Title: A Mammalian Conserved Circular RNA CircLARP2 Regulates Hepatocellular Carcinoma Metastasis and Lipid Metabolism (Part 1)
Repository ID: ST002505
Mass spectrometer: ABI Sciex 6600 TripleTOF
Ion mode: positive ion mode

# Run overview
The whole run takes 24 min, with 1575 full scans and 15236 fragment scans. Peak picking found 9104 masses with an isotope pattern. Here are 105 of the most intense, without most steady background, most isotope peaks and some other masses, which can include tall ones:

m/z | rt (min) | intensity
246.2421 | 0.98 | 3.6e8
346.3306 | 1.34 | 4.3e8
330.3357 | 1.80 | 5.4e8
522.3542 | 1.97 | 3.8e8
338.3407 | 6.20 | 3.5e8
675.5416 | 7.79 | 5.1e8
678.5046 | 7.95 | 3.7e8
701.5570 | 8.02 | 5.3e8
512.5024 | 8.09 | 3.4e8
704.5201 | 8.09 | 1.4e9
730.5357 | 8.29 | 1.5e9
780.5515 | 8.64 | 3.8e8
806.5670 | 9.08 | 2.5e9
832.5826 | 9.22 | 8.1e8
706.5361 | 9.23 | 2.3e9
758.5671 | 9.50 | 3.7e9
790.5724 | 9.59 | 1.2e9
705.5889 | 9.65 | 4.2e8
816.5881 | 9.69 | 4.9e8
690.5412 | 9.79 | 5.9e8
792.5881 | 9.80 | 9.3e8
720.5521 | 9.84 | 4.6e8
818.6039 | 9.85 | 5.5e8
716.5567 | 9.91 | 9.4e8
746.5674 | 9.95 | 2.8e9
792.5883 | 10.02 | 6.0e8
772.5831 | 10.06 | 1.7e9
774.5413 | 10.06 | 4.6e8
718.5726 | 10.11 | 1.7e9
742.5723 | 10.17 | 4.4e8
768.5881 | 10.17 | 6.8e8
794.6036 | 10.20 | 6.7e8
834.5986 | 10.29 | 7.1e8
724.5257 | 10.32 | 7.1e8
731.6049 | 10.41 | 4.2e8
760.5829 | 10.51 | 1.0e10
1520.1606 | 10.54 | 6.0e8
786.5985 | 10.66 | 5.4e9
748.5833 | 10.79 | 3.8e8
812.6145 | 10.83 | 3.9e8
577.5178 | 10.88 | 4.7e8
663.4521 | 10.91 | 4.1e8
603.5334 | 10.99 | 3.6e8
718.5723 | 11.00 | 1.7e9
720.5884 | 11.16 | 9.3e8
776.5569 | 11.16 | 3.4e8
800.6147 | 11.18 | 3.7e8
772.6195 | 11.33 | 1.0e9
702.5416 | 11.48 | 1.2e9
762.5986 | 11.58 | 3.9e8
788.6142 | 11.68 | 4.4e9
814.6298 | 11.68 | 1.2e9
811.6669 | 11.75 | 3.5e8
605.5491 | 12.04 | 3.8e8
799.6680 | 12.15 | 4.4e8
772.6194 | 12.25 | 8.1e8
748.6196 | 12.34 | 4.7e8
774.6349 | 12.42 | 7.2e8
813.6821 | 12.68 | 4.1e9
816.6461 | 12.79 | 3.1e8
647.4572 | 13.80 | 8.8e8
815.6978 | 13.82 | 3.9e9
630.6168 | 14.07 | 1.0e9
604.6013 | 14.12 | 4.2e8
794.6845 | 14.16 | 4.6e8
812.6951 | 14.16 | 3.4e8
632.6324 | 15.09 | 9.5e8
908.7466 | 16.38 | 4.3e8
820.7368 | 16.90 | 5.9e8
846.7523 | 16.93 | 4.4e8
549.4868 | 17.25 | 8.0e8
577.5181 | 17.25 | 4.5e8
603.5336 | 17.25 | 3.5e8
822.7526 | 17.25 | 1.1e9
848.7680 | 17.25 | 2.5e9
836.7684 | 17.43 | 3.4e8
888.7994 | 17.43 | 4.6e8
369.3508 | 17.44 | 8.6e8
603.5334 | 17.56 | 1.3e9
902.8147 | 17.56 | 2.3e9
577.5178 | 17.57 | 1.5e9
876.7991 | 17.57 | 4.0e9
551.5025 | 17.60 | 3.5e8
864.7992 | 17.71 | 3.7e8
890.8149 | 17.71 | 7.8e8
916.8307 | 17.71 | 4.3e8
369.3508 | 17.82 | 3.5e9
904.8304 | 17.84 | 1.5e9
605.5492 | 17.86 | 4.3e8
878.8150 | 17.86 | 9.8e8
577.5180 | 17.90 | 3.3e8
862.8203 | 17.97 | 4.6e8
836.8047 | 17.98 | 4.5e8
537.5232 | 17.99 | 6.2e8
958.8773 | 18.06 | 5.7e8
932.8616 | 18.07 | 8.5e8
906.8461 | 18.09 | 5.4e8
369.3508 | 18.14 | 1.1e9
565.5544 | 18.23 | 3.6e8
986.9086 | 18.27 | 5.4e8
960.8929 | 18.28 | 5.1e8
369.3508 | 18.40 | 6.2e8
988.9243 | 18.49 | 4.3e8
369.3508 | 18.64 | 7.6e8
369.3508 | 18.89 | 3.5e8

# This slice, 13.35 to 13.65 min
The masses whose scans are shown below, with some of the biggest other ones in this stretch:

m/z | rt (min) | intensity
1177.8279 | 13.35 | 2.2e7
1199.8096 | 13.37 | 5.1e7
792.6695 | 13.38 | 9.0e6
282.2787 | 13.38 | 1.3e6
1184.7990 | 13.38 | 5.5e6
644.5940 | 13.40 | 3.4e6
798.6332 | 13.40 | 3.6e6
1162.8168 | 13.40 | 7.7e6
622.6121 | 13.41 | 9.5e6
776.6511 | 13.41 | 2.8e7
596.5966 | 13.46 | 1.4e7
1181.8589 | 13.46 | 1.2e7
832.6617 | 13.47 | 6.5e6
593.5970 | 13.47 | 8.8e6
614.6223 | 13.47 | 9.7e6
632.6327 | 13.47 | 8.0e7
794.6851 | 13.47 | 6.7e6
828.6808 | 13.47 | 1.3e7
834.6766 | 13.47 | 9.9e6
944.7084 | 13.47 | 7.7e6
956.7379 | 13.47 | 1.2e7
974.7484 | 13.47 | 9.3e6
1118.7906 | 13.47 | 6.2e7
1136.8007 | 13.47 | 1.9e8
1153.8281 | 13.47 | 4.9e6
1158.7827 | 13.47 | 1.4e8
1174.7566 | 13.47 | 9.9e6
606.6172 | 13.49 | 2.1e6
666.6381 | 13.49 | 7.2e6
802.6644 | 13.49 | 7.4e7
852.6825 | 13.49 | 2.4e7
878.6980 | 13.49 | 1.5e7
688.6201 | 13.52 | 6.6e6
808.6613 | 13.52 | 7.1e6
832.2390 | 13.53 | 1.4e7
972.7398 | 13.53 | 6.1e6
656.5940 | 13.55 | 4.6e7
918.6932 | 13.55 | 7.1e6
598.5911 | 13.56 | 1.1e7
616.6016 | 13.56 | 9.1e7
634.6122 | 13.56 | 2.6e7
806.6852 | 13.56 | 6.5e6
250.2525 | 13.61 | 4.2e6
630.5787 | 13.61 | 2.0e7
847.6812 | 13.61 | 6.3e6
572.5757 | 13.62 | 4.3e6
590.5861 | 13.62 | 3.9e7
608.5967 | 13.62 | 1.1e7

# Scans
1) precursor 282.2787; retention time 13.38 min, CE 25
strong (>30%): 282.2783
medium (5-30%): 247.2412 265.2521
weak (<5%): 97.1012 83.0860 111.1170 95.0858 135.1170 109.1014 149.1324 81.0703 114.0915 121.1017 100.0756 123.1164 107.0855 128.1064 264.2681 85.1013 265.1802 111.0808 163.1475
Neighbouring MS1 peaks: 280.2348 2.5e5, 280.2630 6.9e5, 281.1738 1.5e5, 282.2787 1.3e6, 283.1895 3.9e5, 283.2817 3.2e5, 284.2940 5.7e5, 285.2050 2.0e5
Composition C18H36NO+; not identified further. Confidence 1.00. Class: Fatty Acyls. Possibly formed in the source.
Assigned peaks:
  282.2783 = precursor
  265.2521 = C18H33O+
  264.2681 = C18H34N+
  149.1324 = C11H17+
  135.1170 = C10H15+
  128.1064 = C7H14NO+
  123.1164 = C9H15+
  121.1017 = C9H13+
  114.0915 = C6H12NO+
  111.1170 = C8H15+
  111.0808 = C7H11O+
  109.1014 = C8H13+
  107.0855 = C8H11+
  100.0756 = C5H10NO+
  97.1012 = C7H13+
  95.0858 = C7H11+
  85.1013 = C6H13+
  83.0860 = C6H11+
  81.0703 = C6H9+

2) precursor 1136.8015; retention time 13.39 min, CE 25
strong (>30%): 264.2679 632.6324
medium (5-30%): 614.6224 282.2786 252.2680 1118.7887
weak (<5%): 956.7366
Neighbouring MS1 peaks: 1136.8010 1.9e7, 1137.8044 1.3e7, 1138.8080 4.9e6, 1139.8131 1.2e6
Ion C60H114NO18+, likely [M+H]+ of C60H113NO18; structure open. Confidence 0.99. Class: Sphingolipids.
Possible structures for C60H113NO18 [M+H]+ (probability):
  CCCCCCCCCCCCCC=CC(O)C(COC1OC(CO)C(OC2OC(CO)C(OC3OC(CO)C(O)C(O)C3O)C(O)C2O)C(O)C1O)NC(=O)CCCCCCCCCCCCCCCCCCCCCCC (0.22)
  CCCCCCCCCCCCCC=CC(O)C(COC1OC(CO)C(O)C(OC2OC(CO)C(O)C(O)C2O)C1OC1OC(CO)C(O)C(O)C1O)NC(=O)CCCCCCCCCCCCCCCCCCCCCCC (0.11)
  CCCCCCCCCCCCCC=CC(O)C(COC1OC(COC2OC(CO)C(OC3OC(CO)C(O)C(O)C3O)C(O)C2O)C(O)C(O)C1O)NC(=O)CCCCCCCCCCCCCCCCCCCCCCC (0.09)
  iGb3Cer d18:1/24:0, CCCCCCCCCCCCCC=CC(O)C(COC1OC(CO)C(OC2OC(CO)C(O)C(OC3OC(CO)C(O)C(O)C3O)C2O)C(O)C1O)NC(=O)CCCCCCCCCCCCCCCCCCCCCCC (0.08)
  not listed (0.50)
Assigned peaks:
  282.2786 = C18H36NO+
  264.2679 = C18H34N+
  252.2680 = C17H34N+

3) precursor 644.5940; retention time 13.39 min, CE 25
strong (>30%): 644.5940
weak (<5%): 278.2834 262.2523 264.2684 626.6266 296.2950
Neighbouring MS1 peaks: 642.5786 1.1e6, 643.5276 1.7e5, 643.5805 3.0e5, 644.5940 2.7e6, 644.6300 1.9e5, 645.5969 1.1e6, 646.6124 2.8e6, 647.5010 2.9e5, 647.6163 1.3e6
Composition C40H79NNaO3+; not identified further. This ion alone may not settle the call.

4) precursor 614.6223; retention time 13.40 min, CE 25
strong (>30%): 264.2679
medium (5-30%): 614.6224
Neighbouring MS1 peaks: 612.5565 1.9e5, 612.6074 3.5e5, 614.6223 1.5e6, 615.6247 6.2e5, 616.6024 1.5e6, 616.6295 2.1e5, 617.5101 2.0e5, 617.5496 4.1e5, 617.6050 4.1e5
Likely the lipid Cer 42:1;O2 (C42H83NO3, [M+H-2H2O]+). Confidence 0.88.
Assigned peaks:
  614.6224 = precursor
  264.2679 = C18H34N+

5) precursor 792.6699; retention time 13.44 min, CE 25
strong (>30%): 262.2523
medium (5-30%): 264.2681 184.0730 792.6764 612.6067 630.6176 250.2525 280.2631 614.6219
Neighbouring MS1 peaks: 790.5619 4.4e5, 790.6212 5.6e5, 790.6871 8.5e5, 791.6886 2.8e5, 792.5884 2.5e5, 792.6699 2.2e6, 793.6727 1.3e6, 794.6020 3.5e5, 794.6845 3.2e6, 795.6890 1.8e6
Tentatively the lipid HexCer 42:2;O2 (C48H91NO8, [M+H-H2O]+). Confidence 0.61.
Assigned peaks:
  792.6764 = precursor
  630.6176 = C42H80NO2+
  612.6067 = C42H78NO+
  280.2631 = C18H34NO+
  264.2681 = C18H34N+
  262.2523 = C18H32N+
  250.2525 = C17H32N+

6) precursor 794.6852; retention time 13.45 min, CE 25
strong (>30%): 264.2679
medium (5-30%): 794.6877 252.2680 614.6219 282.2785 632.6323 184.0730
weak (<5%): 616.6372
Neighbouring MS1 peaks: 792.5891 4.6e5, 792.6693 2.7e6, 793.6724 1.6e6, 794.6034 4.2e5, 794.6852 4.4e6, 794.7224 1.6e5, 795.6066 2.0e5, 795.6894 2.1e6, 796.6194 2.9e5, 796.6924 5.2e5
Ion C48H92NO7+, likely [M+H-H2O]+ of C48H93NO8; structure open. Confidence 0.97. Class: Sphingolipids.
Assigned peaks:
  794.6877 = precursor
  282.2785 = C18H36NO+
  264.2679 = C18H34N+
  252.2680 = C17H34N+

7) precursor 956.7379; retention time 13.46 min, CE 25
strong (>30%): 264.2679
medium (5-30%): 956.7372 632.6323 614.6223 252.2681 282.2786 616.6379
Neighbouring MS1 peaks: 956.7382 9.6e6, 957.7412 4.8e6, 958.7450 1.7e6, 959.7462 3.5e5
Tentatively the lipid Hex2Cer 42:1;O2 (C54H103NO13, [M+H-H2O]+). Confidence 0.67.
Assigned peaks:
  956.7372 = precursor
  616.6379 = C42H82NO+
  614.6223 = C42H80NO+
  282.2786 = C18H36NO+
  264.2679 = C18H34N+
  252.2681 = C17H34N+

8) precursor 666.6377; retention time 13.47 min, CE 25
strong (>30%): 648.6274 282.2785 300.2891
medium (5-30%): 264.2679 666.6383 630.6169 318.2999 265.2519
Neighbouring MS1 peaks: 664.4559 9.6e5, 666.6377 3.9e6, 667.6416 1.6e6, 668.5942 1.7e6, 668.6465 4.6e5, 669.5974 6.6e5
Ion C42H84NO4+, likely [M+H]+ of C42H83NO4; structure open. Confidence 1.00. Class: Sphingolipids.
Assigned peaks:
  666.6383 = precursor
  648.6274 = C42H82NO3+
  630.6169 = C42H80NO2+
  318.2999 = C18H40NO3+
  300.2891 = C18H38NO2+
  282.2785 = C18H36NO+
  265.2519 = C18H33O+
  264.2679 = C18H34N+

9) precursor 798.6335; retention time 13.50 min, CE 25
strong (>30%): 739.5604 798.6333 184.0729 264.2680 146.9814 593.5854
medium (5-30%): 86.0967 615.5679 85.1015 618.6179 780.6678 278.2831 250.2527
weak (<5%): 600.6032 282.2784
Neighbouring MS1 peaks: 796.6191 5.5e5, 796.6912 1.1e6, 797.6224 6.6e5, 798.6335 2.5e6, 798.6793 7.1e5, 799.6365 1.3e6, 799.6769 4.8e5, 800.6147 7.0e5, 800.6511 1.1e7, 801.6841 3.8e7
Ion C44H90NNaO7P+, likely [M+Na]+ of C44H90NO7P; structure open. Confidence 0.74. Class: Glycerophospholipids.
Assigned peaks:
  798.6333 = precursor
  739.5604 = C41H81NaO7P+
  615.5679 = C39H76NaO3+
  593.5854 = C39H77O3+
  282.2784 = C18H36NO+
  278.2831 = C17H37NNa+
  264.2680 = C18H34N+
  250.2527 = C17H32N+
  146.9814 = C2H5NaO4P+
  86.0967 = C5H12N+
  85.1015 = C6H13+

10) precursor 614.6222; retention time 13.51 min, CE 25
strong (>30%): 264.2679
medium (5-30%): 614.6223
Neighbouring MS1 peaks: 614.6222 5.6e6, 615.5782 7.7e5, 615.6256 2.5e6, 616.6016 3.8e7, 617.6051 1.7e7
Comes out with scan 7, whose fragments include this mass, so it may be a piece broken off in the ion source. Going by this scan only: Likely the lipid Cer 42:1;O2 (C42H83NO3, [M+H-2H2O]+). Confidence 0.88.
Assigned peaks:
  614.6223 = precursor
  264.2679 = C18H34N+

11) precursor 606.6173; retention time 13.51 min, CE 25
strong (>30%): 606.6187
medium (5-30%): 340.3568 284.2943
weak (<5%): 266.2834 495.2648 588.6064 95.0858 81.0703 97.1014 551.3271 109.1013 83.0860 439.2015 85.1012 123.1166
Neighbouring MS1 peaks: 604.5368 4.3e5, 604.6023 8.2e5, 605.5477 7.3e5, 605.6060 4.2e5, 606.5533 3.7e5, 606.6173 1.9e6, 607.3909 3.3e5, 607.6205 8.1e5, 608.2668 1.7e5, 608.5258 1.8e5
Composition C40H80NO2+; not identified further. Confidence 0.99. Class: Sphingolipids.
Assigned peaks:
  606.6187 = precursor
  340.3568 = C22H46NO+
  284.2943 = C18H38NO+
  123.1166 = C9H15+
  109.1013 = C8H13+
  97.1014 = C7H13+
  95.0858 = C7H11+
  85.1012 = C6H13+
  83.0860 = C6H11+
  81.0703 = C6H9+

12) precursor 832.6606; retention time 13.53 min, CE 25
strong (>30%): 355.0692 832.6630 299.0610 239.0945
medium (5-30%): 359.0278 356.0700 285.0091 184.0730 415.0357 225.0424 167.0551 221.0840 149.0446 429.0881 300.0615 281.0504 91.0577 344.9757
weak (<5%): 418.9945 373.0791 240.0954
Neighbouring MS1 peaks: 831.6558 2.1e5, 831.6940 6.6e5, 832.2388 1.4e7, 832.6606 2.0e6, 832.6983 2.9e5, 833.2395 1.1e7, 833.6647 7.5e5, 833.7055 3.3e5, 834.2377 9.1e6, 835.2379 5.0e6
Likely siloxane background ion. Confidence 0.95. The spectrum may be mixed.

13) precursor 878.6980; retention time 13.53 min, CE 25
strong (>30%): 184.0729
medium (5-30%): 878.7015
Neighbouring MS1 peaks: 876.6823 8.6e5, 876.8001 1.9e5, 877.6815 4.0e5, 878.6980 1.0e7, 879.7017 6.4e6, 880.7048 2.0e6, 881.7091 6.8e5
[M+H]+ of PC O-44:5, C52H96NO7P. Confidence 0.98.
Assigned peaks:
  878.7015 = precursor
  184.0729 = C5H15NO4P+

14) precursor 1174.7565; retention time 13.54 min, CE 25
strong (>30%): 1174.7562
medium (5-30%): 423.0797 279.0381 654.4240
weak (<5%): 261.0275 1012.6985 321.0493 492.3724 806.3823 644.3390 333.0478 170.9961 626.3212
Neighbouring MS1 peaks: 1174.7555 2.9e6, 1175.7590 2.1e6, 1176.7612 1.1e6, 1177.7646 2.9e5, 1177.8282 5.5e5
Comes out with scan 2, and the two masses fit one molecule, C60H113NO18, as [M+H]+ there and [M+K]+ here. [M+K]+ of C60H113NO18; a weak lead is CCCCCCCCCCCCCCCCCCCCCCC=CC(O)C(COC1OC(CO)C(OC2OC(CO)C(OC3OC(CO)C(O)C(O)C3O)C(O)C2O)C(O)C1O)NC(=O)CCCCCCCCCCCCCC or something close to it. Confidence 0.52. Class: Sphingolipids. This ion alone may not settle the call.
Assigned peaks:
  1174.7562 = precursor
  1012.6985 = C58H101KO11+•
  492.3724 = C32H53KO+•
  333.0478 = C15H11NO8+•
  279.0381 = C12H9NO7+•
  261.0275 = C12H7NO6+•

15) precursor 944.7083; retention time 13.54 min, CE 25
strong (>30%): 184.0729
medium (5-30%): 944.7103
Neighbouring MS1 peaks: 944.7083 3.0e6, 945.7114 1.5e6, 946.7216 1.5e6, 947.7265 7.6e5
Ion C56H99NO8P+, likely [M+H]+ of C56H98NO8P; structure open. Confidence 0.90. Class: Glycerophospholipids.
Assigned peaks:
  944.7103 = precursor
  184.0729 = C5H15NO4P+

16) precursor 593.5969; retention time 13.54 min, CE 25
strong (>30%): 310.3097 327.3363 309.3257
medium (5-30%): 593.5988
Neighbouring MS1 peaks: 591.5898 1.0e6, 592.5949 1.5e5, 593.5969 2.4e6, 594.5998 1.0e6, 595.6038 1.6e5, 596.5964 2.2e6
Composition C38H77N2O2+; not identified further. Confidence 1.00. Class: Fatty Acyls.
Assigned peaks:
  593.5988 = precursor
  327.3363 = C20H43N2O+
  309.3257 = C20H41N2+

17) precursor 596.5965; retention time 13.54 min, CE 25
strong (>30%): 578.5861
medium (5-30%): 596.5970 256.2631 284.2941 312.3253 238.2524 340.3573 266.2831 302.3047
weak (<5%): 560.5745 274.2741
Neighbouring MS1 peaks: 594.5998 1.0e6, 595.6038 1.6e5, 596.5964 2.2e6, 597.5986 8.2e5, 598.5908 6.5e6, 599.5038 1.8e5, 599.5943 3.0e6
Likely the lipid Cer 38:0;O2 (C38H77NO3, [M+H]+). Confidence 0.82.
Assigned peaks:
  596.5970 = precursor
  578.5861 = C38H76NO2+
  340.3573 = C22H46NO+
  302.3047 = C18H40NO2+
  284.2941 = C18H38NO+
  274.2741 = C16H36NO2+
  256.2631 = C16H34NO+
  238.2524 = C16H32N+

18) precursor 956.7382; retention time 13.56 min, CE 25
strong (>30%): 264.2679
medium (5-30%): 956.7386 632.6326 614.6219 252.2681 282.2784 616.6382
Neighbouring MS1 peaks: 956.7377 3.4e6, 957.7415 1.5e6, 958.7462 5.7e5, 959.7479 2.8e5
Tentatively the lipid Hex2Cer 42:1;O2 (C54H103NO13, [M+H-H2O]+). Confidence 0.67.
Assigned peaks:
  956.7386 = precursor
  632.6326 = C42H82NO2+
  616.6382 = C42H82NO+
  282.2784 = C18H36NO+
  264.2679 = C18H34N+
  252.2681 = C17H34N+

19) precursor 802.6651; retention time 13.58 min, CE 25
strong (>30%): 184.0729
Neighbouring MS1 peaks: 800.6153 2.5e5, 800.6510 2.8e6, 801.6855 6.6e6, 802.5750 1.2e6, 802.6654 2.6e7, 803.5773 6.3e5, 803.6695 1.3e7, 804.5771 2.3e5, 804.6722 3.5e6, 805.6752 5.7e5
Likely the lipid PC O-38:1 (C46H92NO7P, [M+H]+). Confidence 0.89.
Assigned peaks:
  184.0729 = C5H15NO4P+

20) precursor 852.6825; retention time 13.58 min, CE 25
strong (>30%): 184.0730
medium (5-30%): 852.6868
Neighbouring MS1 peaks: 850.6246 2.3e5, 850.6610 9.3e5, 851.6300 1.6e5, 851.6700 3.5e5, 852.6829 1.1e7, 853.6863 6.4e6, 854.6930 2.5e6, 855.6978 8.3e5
Ion C50H95NO7P+, likely [M+H]+ of C50H94NO7P; structure open. Confidence 0.88. Class: Glycerophospholipids.
Assigned peaks:
  852.6868 = precursor
  184.0730 = C5H15NO4P+

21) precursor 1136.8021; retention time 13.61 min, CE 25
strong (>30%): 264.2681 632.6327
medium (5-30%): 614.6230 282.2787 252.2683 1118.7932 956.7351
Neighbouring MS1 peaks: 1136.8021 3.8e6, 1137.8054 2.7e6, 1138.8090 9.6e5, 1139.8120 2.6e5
Comes out with scan 14, and the two masses fit one molecule, C60H113NO18, as [M+K]+ there and [M+H]+ here. So this ion is probably C60H114NO18+.
Possible structures for C60H113NO18 [M+H]+ (probability):
  CCCCCCCCCCCCCC=CC(O)C(COC1OC(CO)C(OC2OC(CO)C(OC3OC(CO)C(O)C(O)C3O)C(O)C2O)C(O)C1O)NC(=O)CCCCCCCCCCCCCCCCCCCCCCC (0.22)
  CCCCCCCCCCCCCC=CC(O)C(COC1OC(CO)C(O)C(OC2OC(CO)C(O)C(O)C2O)C1OC1OC(CO)C(O)C(O)C1O)NC(=O)CCCCCCCCCCCCCCCCCCCCCCC (0.11)
  CCCCCCCCCCCCCC=CC(O)C(COC1OC(COC2OC(CO)C(OC3OC(CO)C(O)C(O)C3O)C(O)C2O)C(O)C(O)C1O)NC(=O)CCCCCCCCCCCCCCCCCCCCCCC (0.09)
  iGb3Cer d18:1/24:0, CCCCCCCCCCCCCC=CC(O)C(COC1OC(CO)C(OC2OC(CO)C(O)C(OC3OC(CO)C(O)C(O)C3O)C2O)C(O)C1O)NC(=O)CCCCCCCCCCCCCCCCCCCCCCC (0.08)
  not listed (0.50)
Assigned peaks:
  1118.7932 = C60H112NO17+
  632.6327 = C42H82NO2+
  282.2787 = C18H36NO+
  264.2681 = C18H34N+
  252.2683 = C17H34N+

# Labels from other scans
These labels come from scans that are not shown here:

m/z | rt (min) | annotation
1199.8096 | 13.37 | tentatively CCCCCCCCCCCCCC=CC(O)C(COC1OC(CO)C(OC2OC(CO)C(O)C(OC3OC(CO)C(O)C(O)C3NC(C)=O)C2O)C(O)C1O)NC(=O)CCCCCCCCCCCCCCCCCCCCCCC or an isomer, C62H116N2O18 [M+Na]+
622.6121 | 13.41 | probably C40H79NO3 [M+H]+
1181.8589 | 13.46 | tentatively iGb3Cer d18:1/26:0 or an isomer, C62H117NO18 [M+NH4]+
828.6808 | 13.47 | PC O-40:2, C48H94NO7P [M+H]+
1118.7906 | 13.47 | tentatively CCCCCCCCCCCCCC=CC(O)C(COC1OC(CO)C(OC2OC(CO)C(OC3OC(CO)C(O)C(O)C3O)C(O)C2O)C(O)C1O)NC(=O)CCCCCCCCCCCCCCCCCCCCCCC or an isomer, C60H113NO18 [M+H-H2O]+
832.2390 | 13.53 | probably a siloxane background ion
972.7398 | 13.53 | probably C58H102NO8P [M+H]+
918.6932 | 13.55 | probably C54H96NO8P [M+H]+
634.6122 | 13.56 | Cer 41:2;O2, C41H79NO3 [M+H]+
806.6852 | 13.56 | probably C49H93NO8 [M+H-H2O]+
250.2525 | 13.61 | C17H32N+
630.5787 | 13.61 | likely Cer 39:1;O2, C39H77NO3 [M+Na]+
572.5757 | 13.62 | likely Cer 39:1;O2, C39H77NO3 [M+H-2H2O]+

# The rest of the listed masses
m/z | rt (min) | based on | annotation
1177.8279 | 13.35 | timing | probably [M+H]+ of the molecule that gives 1199.8096 (C62H116N2O18)
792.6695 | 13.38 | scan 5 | tentatively HexCer 42:2;O2, C48H91NO8 [M+H-H2O]+
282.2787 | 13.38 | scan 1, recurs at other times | C18H36NO+ (perhaps background, or a peak's tail)
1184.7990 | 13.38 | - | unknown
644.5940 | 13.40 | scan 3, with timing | probably [M+Na]+ of the molecule that gives 622.6121 (C40H79NO3)
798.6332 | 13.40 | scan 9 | probably C44H90NO7P [M+Na]+
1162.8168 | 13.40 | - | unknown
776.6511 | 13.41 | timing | probably [M+H]+ of the molecule that gives 798.6332 (C44H90NO7P)
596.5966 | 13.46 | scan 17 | likely Cer 38:0;O2, C38H77NO3 [M+H]+
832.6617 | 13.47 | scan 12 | probably a siloxane background ion
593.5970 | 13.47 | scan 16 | C38H77N2O2+
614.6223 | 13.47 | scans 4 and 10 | likely Cer 42:1;O2, C42H83NO3 [M+H-2H2O]+
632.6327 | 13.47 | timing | probably [M+H-H2O]+ of the molecule that gives 614.6223 (likely Cer 42:1;O2)
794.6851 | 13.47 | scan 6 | probably C48H93NO8 [M+H-H2O]+
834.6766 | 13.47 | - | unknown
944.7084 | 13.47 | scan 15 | probably C56H98NO8P [M+H]+
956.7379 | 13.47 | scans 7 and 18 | tentatively Hex2Cer 42:1;O2, C54H103NO13 [M+H-H2O]+
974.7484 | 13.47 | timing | probably [M+H]+ of the molecule that gives 956.7379 (tentatively Hex2Cer 42:1;O2)
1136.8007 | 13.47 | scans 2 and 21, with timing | probably [M+H]+ of the molecule that gives 1174.7566 (C60H113NO18)
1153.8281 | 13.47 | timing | probably [M+NH4]+ of the molecule that gives 1174.7566 (C60H113NO18)
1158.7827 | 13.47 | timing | probably [M+Na]+ of the molecule that gives 1174.7566 (C60H113NO18)
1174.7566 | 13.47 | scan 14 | tentatively CCCCCCCCCCCCCCCCCCCCCCC=CC(O)C(COC1OC(CO)C(OC2OC(CO)C(OC3OC(CO)C(O)C(O)C3O)C(O)C2O)C(O)C1O)NC(=O)CCCCCCCCCCCCCC or an isomer, C60H113NO18 [M+K]+
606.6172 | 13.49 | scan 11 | C40H80NO2+
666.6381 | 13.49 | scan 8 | probably C42H83NO4 [M+H]+
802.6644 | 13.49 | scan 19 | likely PC O-38:1, C46H92NO7P [M+H]+
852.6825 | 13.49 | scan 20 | probably C50H94NO7P [M+H]+
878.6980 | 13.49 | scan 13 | PC O-44:5, C52H96NO7P [M+H]+
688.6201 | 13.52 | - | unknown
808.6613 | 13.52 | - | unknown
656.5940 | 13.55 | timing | probably [M+Na]+ of the molecule that gives 634.6122 (Cer 41:2;O2)
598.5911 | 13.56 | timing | probably [M+H-2H2O]+ of the molecule that gives 634.6122 (Cer 41:2;O2)
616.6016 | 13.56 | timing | probably [M+H-H2O]+ of the molecule that gives 634.6122 (Cer 41:2;O2)
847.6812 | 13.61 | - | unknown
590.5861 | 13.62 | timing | probably [M+H-H2O]+ of the molecule that gives 572.5757 (likely Cer 39:1;O2)
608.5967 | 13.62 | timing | probably [M+H]+ of the molecule that gives 630.5787 (likely Cer 39:1;O2)

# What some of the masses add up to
- At 13.37 min, 2 masses probably come from one molecule, tentatively CCCCCCCCCCCCCC=CC(O)C(COC1OC(CO)C(OC2OC(CO)C(O)C(OC3OC(CO)C(O)C(O)C3NC(C)=O)C2O)C(O)C1O)NC(=O)CCCCCCCCCCCCCCCCCCCCCCC or an isomer (C62H116N2O18): 1199.8096 [M+Na]+ and 1177.8279 [M+H]+.
- At 13.40 min, 2 masses probably come from one molecule, C44H90NO7P: 798.6332 [M+Na]+ and 776.6511 [M+H]+.
- At 13.41 min, 2 masses probably come from one molecule, C40H79NO3: 622.6121 [M+H]+ and 644.5940 [M+Na]+.
- At 13.47 min, 2 masses probably come from one molecule, likely Cer 42:1;O2 (C42H83NO3): 614.6223 [M+H-2H2O]+ and 632.6327 [M+H-H2O]+.
- At 13.47 min, 4 masses probably come from one molecule, tentatively CCCCCCCCCCCCCCCCCCCCCCC=CC(O)C(COC1OC(CO)C(OC2OC(CO)C(OC3OC(CO)C(O)C(O)C3O)C(O)C2O)C(O)C1O)NC(=O)CCCCCCCCCCCCCC or an isomer (C60H113NO18): 1174.7566 [M+K]+, 1136.8007 [M+H]+, 1158.7827 [M+Na]+ and 1153.8281 [M+NH4]+.
- At 13.47 min, 2 masses probably come from one molecule, tentatively Hex2Cer 42:1;O2 (C54H103NO13): 956.7379 [M+H-H2O]+ and 974.7484 [M+H]+.
- At 13.56 min, 4 masses probably come from one molecule, Cer 41:2;O2 (C41H79NO3): 634.6122 [M+H]+, 656.5940 [M+Na]+, 616.6016 [M+H-H2O]+ and 598.5911 [M+H-2H2O]+.
- At 13.61 min, 2 masses probably come from one molecule, likely Cer 39:1;O2 (C39H77NO3): 630.5787 [M+Na]+ and 608.5967 [M+H]+.
- At 13.62 min, 2 masses probably come from one molecule, likely Cer 39:1;O2 (C39H77NO3): 572.5757 [M+H-2H2O]+ and 590.5861 [M+H-H2O]+.